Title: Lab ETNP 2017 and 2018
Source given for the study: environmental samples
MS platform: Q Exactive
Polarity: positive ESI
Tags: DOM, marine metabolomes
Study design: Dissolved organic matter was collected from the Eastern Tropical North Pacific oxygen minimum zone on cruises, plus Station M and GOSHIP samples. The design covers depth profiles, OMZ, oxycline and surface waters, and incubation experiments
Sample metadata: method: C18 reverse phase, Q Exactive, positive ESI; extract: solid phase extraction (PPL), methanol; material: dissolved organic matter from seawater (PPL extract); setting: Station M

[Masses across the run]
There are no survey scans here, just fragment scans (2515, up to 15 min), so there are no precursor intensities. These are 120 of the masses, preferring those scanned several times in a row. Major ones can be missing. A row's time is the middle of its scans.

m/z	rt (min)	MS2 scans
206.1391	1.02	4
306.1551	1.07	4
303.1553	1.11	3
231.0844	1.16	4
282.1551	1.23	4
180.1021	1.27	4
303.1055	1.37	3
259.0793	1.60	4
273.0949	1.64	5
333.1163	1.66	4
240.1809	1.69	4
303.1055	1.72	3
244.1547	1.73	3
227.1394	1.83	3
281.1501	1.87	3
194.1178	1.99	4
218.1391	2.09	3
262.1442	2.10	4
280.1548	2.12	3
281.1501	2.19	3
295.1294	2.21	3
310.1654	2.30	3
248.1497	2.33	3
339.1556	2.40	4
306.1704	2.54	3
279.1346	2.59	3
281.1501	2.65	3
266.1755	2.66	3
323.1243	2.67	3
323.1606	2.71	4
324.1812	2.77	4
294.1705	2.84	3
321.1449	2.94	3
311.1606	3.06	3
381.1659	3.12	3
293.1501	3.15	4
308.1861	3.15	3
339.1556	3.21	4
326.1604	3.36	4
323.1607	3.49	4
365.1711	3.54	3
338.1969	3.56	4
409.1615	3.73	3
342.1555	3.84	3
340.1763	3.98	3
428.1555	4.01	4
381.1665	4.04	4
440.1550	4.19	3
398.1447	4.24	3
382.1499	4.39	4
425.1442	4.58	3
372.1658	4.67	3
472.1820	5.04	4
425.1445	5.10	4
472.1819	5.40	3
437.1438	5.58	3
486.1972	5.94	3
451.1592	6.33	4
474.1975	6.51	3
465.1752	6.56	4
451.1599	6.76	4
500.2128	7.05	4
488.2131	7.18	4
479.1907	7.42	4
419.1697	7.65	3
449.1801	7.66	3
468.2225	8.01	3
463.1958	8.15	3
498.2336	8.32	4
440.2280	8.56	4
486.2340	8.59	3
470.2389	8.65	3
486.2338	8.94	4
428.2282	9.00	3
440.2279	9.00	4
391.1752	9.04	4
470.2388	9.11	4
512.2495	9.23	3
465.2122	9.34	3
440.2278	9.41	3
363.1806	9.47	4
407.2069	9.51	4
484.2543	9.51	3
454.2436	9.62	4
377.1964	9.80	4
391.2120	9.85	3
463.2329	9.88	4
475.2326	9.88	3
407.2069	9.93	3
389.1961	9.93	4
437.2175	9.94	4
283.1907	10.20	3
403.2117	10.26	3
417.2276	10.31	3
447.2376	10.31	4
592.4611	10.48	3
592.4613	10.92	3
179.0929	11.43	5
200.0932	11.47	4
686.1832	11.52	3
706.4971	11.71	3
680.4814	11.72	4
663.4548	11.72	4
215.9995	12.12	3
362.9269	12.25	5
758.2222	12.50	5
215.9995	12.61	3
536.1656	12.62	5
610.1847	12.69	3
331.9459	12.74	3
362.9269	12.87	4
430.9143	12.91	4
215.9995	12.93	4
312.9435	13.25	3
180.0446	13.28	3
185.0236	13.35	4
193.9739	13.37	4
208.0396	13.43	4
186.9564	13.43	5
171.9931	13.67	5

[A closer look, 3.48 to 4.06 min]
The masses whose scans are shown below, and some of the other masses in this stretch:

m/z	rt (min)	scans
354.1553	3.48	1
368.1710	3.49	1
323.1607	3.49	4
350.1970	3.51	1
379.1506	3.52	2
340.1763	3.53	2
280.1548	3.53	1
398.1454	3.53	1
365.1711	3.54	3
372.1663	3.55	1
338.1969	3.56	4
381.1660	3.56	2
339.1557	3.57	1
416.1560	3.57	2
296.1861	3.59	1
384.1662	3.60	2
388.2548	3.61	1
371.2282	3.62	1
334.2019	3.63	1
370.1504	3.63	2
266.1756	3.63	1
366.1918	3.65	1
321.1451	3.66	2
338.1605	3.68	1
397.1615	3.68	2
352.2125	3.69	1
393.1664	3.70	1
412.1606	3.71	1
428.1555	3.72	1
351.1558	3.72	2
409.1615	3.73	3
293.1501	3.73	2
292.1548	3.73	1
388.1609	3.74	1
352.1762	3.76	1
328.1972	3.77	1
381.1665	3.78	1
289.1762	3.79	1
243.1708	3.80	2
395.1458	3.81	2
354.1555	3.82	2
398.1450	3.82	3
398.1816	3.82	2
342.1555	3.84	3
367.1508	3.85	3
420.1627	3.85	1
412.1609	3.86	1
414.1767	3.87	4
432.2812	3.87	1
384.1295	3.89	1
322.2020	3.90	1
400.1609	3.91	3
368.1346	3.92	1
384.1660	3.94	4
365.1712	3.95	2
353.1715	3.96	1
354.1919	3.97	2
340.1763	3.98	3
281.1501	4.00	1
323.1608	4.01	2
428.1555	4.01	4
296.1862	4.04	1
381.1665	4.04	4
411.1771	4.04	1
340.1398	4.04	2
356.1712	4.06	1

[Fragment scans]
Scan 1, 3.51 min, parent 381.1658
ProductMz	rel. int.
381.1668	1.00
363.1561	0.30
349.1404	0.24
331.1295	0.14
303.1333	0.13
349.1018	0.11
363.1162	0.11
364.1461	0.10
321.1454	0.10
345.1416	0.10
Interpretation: C18H25N2O7+; most likely C18H24N2O7 as [M+H]+. No structure assigned. A better scan would help confirm this.
Fragment ions: 381.1668 C18H25N2O7+ precursor; 363.1561 C18H23N2O6+; 349.1404 C17H21N2O6+; 331.1295 C17H19N2O5+; 321.1454 C16H21N2O5+; 303.1333 C16H19N2O4+

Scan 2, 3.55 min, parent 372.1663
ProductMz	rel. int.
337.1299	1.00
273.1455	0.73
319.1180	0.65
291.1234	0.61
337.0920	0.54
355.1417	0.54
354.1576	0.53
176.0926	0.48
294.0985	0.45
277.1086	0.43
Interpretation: Tentative composition C17H26NO8+. This ion alone may not settle the call.
Fragment ions: 337.1299 C17H21O7+; 319.1180 C17H19O6+; 294.0985 C14H16NO6+; 291.1234 C16H19O5+; 277.1086 C15H17O5+; 176.0926 C7H14NO4+

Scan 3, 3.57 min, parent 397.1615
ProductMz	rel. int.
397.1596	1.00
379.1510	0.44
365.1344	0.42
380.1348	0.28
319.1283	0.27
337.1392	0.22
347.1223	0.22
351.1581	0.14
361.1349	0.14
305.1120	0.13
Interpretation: Tentative composition C18H25N2O8+. This ion alone may not settle the call.
Fragment ions: 397.1596 C18H25N2O8+ precursor; 380.1348 C18H22NO8+; 379.1510 C18H23N2O7+; 365.1344 C17H21N2O7+; 337.1392 C16H21N2O6+; 319.1283 C16H19N2O5+; 305.1120 C12H19NO8+•

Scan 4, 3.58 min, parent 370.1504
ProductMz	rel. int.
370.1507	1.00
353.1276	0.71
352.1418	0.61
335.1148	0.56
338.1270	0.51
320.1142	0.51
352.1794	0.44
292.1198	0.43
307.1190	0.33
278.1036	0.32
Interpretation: The ion is C17H24NO8+. A better scan would help confirm this.

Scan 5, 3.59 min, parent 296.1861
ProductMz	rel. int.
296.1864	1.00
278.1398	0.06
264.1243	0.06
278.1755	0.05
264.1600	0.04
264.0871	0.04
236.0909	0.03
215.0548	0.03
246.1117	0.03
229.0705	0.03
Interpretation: Tentative composition C16H26NO4+. A better scan would help confirm this.

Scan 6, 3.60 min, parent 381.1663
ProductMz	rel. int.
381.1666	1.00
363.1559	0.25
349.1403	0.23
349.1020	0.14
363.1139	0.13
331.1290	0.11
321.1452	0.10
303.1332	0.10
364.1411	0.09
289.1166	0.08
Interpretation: C18H25N2O7+; most likely C18H24N2O7 as [M+H]+. No structure assigned. A better scan would help confirm this.
Fragment ions: 381.1666 C18H25N2O7+ precursor; 363.1559 C18H23N2O6+; 349.1403 C17H21N2O6+; 331.1290 C17H19N2O5+; 321.1452 C16H21N2O5+; 289.1166 C12H19NO7+•

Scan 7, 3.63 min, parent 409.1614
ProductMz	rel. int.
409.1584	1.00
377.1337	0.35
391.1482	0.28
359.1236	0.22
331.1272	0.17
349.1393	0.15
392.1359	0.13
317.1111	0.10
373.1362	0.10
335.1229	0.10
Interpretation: Precursor loses NH3 to 392.1359, C2H4O2 to 349.1393.

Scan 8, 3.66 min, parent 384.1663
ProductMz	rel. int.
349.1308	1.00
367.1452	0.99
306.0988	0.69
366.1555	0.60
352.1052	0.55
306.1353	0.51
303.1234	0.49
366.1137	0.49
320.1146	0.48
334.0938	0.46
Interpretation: Precursor loses H2O to 366.1555.

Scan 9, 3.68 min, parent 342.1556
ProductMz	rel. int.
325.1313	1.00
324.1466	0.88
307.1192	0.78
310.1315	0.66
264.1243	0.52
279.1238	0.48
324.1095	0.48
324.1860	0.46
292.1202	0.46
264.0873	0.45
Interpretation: Precursor loses H2O + NH3 to 307.1192.

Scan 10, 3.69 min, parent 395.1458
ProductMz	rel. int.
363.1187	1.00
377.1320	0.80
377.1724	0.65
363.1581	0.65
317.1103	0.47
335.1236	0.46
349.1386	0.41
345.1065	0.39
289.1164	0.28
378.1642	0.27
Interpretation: Tentative composition C18H23N2O8+. A better scan would help confirm this.

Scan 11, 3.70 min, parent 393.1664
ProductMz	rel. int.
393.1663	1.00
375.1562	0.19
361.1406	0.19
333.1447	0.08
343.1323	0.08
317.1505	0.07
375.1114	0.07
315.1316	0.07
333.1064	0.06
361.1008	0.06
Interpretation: Tentative formulas, best first: C19H25N2O7+, score 0.83. Top candidate: [M+H]+ of C19H24N2O7. Under C19H25N2O7+: assigned ions: 375.1562 C19H23N2O6+, 361.1406 C18H21N2O6+, 333.1447 C17H21N2O5+, 317.1505 C17H21N2O4+. Precursor loses H2O to 375.1562, CH4O to 361.1406, C2H4O2 to 333.1447.

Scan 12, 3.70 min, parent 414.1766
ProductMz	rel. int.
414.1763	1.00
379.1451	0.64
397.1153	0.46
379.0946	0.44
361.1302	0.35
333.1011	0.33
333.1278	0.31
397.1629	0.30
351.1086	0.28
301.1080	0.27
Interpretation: The ion is C19H28NO9+. A better scan would help confirm this.

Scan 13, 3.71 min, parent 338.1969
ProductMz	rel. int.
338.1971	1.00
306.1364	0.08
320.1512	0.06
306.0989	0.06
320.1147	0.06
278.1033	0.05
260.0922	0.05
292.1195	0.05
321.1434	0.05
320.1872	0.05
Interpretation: Tentative composition C18H28NO5+. This spectrum alone may not be enough to confirm it.

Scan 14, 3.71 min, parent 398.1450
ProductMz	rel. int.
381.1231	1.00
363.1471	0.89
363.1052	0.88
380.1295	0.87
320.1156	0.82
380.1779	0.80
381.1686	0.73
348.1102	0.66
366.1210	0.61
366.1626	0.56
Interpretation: The ion is C18H24NO9+. A better scan would help confirm this.

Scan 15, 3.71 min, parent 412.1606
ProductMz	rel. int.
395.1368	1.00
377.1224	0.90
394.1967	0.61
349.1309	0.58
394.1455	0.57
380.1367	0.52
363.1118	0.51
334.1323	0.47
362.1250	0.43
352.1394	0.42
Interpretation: The ion is C19H26NO9+.

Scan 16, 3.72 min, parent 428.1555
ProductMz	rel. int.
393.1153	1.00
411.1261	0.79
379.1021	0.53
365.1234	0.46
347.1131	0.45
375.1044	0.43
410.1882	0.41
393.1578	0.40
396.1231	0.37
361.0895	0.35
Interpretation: The ion is C19H26NO10+.

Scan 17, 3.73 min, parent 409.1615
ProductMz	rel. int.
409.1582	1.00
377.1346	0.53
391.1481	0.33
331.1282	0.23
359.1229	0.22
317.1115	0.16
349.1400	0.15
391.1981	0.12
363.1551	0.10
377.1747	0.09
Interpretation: Precursor loses CH4O to 377.1346, CH2O2 to 363.1551, C2H4O2 to 349.1400.

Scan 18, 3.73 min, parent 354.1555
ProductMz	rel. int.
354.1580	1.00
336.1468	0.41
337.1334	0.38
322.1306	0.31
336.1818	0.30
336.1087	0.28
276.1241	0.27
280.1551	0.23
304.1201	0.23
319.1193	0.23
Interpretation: Tentative composition C17H24NO7+. A better scan would help confirm this.

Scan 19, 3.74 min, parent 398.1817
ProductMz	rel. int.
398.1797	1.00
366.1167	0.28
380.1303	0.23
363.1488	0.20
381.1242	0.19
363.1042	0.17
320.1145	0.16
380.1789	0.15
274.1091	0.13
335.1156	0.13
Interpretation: Tentative composition C19H28NO8+.

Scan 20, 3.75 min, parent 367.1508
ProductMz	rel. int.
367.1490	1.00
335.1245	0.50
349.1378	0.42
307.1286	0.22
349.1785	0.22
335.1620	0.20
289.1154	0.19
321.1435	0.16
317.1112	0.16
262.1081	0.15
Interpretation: Tentative composition C17H23N2O7+. A better scan would help confirm this.
Fragment ions: 367.1490 C17H23N2O7+ precursor; 335.1245 C16H19N2O6+; 307.1286 C15H19N2O5+; 289.1154 C12H19NO7+•; 262.1081 C14H16NO4+

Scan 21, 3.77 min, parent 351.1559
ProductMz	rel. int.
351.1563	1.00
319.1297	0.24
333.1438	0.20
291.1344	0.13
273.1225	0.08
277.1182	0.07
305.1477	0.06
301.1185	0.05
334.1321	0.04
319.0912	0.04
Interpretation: Tentative composition C17H23N2O6+. A better scan would help confirm this.
Fragment ions: 351.1563 C17H23N2O6+ precursor; 333.1438 C17H21N2O5+; 319.1297 C16H19N2O5+; 301.1185 C16H17N2O4+; 291.1344 C15H19N2O4+; 277.1182 C14H17N2O4+

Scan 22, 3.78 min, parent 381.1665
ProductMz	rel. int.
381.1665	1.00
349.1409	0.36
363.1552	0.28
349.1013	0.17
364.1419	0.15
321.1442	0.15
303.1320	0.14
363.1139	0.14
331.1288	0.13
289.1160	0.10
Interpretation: C18H25N2O7+; most likely C18H24N2O7 as [M+H]+. No structure assigned. A better scan would help confirm this.
Fragment ions: 381.1665 C18H25N2O7+ precursor; 363.1552 C18H23N2O6+; 349.1409 C17H21N2O6+; 331.1288 C17H19N2O5+; 321.1442 C16H21N2O5+; 303.1320 C13H21NO7+•; 289.1160 C12H19NO7+•

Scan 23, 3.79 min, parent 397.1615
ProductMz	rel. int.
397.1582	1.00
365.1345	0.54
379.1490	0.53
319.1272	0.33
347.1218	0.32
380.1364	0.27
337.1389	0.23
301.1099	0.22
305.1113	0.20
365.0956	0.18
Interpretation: Tentative composition C18H25N2O8+. This ion alone may not settle the call.

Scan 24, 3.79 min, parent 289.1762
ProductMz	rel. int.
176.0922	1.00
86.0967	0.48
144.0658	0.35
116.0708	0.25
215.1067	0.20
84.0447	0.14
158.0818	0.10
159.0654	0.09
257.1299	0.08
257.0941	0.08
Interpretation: C13H25N2O5+; most likely C13H24N2O5 as [M+H]+. No structure assigned. Likely class: Carboxylic acids and derivatives.
Fragment ions: 176.0922 C7H14NO4+; 159.0654 C7H11O4+; 158.0818 C7H12NO3+; 144.0658 C6H10NO3+; 116.0708 C5H10NO2+; 86.0967 C5H12N+; 84.0447 C4H6NO+

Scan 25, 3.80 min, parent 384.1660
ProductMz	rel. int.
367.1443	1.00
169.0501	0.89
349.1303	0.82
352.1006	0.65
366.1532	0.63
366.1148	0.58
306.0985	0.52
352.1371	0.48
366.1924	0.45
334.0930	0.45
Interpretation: Small ions: 169.0501 C8H9O4+.

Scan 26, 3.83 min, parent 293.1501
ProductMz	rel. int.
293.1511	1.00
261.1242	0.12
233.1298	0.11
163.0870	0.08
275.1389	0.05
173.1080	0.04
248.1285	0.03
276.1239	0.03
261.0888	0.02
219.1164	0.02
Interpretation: C15H21N2O4+; most likely C15H20N2O4 as [M+H]+. No structure assigned.
Fragment ions: 293.1511 C15H21N2O4+ precursor; 276.1239 C15H18NO4+; 275.1389 C15H19N2O3+; 261.1242 C14H17N2O3+; 248.1285 C14H18NO3+; 233.1298 C13H17N2O2+; 173.1080 C11H13N2+; 163.0870 C9H11N2O+

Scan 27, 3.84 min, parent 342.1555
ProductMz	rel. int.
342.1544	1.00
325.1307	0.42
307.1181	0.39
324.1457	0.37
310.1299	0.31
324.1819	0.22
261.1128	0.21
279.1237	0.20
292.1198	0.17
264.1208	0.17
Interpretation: Tentative composition C16H24NO7+.
Fragment ions: 342.1544 C16H24NO7+ precursor; 324.1457 C16H22NO6+; 310.1299 C15H20NO6+; 307.1181 C16H19O6+; 279.1237 C15H19O5+; 261.1128 C15H17O4+

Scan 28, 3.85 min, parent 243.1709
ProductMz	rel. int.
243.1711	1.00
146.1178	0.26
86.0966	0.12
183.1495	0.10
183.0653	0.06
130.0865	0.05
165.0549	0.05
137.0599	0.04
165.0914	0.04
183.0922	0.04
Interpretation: C12H23N2O3+; most likely C12H22N2O3 as [M+H]+. No structure assigned. Likely class: Carboxylic acids and derivatives. A better scan would help confirm this.
Fragment ions: 243.1711 C12H23N2O3+ precursor; 183.1495 C10H19N2O+; 165.0914 C10H13O2+; 146.1178 C7H16NO2+; 130.0865 C6H12NO2+; 86.0966 C5H12N+

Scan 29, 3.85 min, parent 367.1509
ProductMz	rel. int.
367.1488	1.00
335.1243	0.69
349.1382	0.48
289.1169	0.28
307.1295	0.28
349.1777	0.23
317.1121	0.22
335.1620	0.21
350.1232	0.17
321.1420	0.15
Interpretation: Tentative composition C17H23N2O7+.
Fragment ions: 367.1488 C17H23N2O7+ precursor; 350.1232 C17H20NO7+; 335.1243 C16H19N2O6+; 307.1295 C15H19N2O5+; 289.1169 C12H19NO7+•

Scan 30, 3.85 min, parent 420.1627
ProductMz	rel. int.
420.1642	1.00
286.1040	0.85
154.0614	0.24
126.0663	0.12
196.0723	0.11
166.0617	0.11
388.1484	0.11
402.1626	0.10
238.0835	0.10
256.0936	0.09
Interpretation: Tentative composition C19H27NNaO8+. This ion alone may not settle the call.

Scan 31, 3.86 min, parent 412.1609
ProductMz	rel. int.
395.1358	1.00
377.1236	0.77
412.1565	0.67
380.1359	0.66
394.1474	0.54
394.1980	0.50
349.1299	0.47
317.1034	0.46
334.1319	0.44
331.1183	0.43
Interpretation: Tentative composition C19H26NO9+. This ion alone may not settle the call.

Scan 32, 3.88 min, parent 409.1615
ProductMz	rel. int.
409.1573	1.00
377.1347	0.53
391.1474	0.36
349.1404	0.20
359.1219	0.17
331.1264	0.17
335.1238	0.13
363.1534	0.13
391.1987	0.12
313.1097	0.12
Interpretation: Precursor loses CH4O to 377.1347, C2H4O2 to 349.1404.

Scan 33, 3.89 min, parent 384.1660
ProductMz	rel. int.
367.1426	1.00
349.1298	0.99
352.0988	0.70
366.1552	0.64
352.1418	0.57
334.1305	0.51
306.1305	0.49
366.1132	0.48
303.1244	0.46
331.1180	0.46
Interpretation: Precursor loses H2O to 366.1552, H2O + NH3 to 349.1298.

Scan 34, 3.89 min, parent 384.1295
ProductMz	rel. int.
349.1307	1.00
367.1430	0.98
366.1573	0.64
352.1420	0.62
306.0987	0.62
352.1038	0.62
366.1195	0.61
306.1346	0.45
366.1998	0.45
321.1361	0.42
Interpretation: Precursor loses H2O to 366.1195, CH4O to 352.1038.

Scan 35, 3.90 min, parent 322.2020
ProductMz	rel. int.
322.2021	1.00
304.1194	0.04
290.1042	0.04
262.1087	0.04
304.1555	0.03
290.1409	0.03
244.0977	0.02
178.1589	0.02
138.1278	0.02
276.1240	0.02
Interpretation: Tentative composition C18H28NO4+. A better scan would help confirm this.

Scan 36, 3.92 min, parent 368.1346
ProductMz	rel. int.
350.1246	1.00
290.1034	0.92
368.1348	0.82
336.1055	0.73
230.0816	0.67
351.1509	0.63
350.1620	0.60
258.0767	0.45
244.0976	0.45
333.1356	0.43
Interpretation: Tentative composition C17H22NO8+.
Fragment ions: 368.1348 C17H22NO8+ precursor; 350.1246 C17H20NO7+; 290.1034 C15H16NO5+; 258.0767 C14H12NO4+; 244.0976 C14H14NO3+; 230.0816 C13H12NO3+

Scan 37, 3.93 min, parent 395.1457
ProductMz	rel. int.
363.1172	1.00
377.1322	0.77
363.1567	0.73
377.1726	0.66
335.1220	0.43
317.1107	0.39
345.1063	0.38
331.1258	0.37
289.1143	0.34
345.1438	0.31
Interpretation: Not annotated.

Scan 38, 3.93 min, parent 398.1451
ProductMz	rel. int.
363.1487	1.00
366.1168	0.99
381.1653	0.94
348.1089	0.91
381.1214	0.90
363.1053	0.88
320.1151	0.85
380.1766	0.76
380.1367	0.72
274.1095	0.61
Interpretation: Tentative composition C18H24NO9+.

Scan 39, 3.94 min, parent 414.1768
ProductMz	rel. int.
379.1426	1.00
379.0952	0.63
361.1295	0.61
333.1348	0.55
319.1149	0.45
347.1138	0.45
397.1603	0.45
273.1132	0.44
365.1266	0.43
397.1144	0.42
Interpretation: The ion is C19H28NO9+.
Fragment ions: 361.1295 C19H21O7+; 347.1138 C18H19O7+; 333.1348 C18H21O6+; 273.1132 C16H17O4+

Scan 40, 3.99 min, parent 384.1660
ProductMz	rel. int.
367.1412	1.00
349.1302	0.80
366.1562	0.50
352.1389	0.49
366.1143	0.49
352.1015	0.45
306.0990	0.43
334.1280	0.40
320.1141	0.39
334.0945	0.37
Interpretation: Tentative formulas, best first: C19H30NO3S2+, score 0.14. Precursor loses H2O to 366.1562, CH4O to 352.1389, H2O + NH3 to 349.1302.

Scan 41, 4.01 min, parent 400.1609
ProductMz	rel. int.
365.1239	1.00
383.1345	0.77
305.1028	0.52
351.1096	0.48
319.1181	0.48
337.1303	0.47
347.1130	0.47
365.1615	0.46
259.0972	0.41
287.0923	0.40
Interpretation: Tentative formulas, best first: C19H30NO4S2+, score 0.41. Precursor loses NH3 to 383.1345, H2O + NH3 to 365.1239.

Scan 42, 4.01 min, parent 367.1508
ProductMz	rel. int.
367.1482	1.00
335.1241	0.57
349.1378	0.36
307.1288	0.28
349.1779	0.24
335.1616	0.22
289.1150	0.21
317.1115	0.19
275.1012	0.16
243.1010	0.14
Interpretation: C17H23N2O7+; most likely C17H22N2O7 as [M+H]+. No structure assigned. A better scan would help confirm this.
Fragment ions: 367.1482 C17H23N2O7+ precursor; 335.1241 C16H19N2O6+; 307.1288 C15H19N2O5+; 289.1150 C12H19NO7+•; 275.1012 C11H17NO7+•; 243.1010 C15H15O3+

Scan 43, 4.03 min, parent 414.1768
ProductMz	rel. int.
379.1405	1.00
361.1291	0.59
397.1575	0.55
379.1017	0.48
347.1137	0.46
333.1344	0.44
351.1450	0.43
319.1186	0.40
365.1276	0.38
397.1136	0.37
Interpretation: Precursor loses H2O + NH3 to 379.1405.

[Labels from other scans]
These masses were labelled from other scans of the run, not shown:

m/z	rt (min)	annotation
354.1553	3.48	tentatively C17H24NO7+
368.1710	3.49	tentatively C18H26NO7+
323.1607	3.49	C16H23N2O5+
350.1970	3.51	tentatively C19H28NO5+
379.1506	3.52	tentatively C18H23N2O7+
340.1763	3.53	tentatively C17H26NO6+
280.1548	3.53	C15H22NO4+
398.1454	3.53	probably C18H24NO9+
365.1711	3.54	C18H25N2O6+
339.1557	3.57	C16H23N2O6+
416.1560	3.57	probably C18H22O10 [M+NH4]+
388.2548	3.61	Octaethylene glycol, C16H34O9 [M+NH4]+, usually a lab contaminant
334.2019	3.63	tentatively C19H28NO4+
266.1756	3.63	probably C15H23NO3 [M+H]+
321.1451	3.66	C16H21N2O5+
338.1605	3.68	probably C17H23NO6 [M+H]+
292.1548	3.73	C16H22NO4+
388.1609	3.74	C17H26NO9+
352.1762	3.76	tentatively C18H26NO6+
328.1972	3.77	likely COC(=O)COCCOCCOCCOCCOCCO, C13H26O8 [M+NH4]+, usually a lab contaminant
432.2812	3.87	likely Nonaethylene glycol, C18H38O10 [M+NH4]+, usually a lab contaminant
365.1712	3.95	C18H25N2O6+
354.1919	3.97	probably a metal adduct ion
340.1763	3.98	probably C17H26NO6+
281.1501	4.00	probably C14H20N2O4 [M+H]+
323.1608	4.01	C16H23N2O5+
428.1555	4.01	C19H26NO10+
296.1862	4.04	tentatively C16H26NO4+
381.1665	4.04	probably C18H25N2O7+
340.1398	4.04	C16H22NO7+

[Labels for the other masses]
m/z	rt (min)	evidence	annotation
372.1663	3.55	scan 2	tentatively C17H26NO8+
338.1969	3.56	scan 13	tentatively C18H28NO5+
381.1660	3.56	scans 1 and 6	probably C18H24N2O7 [M+H]+
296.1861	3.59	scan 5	tentatively C16H26NO4+
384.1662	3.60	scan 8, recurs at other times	unassigned (perhaps background, or a peak's tail)
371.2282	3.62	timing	probably [M+H]+ of the molecule that gives 388.2548 (Octaethylene glycol), usually a lab contaminant
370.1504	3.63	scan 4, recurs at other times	probably C17H24NO8+ (perhaps background, or a peak's tail)
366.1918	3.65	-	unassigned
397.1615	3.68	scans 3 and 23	tentatively C18H25N2O8+
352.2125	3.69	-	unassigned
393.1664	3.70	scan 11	unassigned
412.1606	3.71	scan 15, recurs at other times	probably C19H26NO9+ (perhaps background, or a peak's tail)
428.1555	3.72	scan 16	probably C19H26NO10+
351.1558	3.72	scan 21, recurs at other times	tentatively C17H23N2O6+ (perhaps background, or a peak's tail)
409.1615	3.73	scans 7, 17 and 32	unassigned
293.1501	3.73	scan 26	probably C15H20N2O4 [M+H]+
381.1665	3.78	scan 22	probably C18H24N2O7 [M+H]+
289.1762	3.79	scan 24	probably C13H24N2O5 [M+H]+
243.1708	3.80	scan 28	probably C12H22N2O3 [M+H]+
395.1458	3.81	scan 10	tentatively C18H23N2O8+
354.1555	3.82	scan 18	tentatively C17H24NO7+
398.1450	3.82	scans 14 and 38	probably C18H24NO9+
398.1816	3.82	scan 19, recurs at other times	tentatively C19H28NO8+ (perhaps background, or a peak's tail)
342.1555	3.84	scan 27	tentatively C16H24NO7+
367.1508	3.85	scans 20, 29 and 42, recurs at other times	probably C17H22N2O7 [M+H]+ (perhaps background, or a peak's tail)
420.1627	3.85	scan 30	tentatively C19H27NNaO8+
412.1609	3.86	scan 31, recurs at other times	tentatively C19H26NO9+ (perhaps background, or a peak's tail)
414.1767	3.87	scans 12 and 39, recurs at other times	probably C19H28NO9+ (perhaps background, or a peak's tail)
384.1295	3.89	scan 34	unassigned
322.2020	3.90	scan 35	tentatively C18H28NO4+
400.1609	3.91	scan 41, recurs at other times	unassigned (perhaps background, or a peak's tail)
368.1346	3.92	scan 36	tentatively C17H22NO8+
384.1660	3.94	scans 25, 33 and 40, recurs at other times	unassigned (perhaps background, or a peak's tail)
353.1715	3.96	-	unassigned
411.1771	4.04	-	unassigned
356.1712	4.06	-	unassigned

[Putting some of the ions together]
- At 3.61 min, 2 masses probably come from one molecule, Octaethylene glycol (C16H34O9), usually a lab contaminant: 388.2548 [M+NH4]+ and 371.2282 [M+H]+.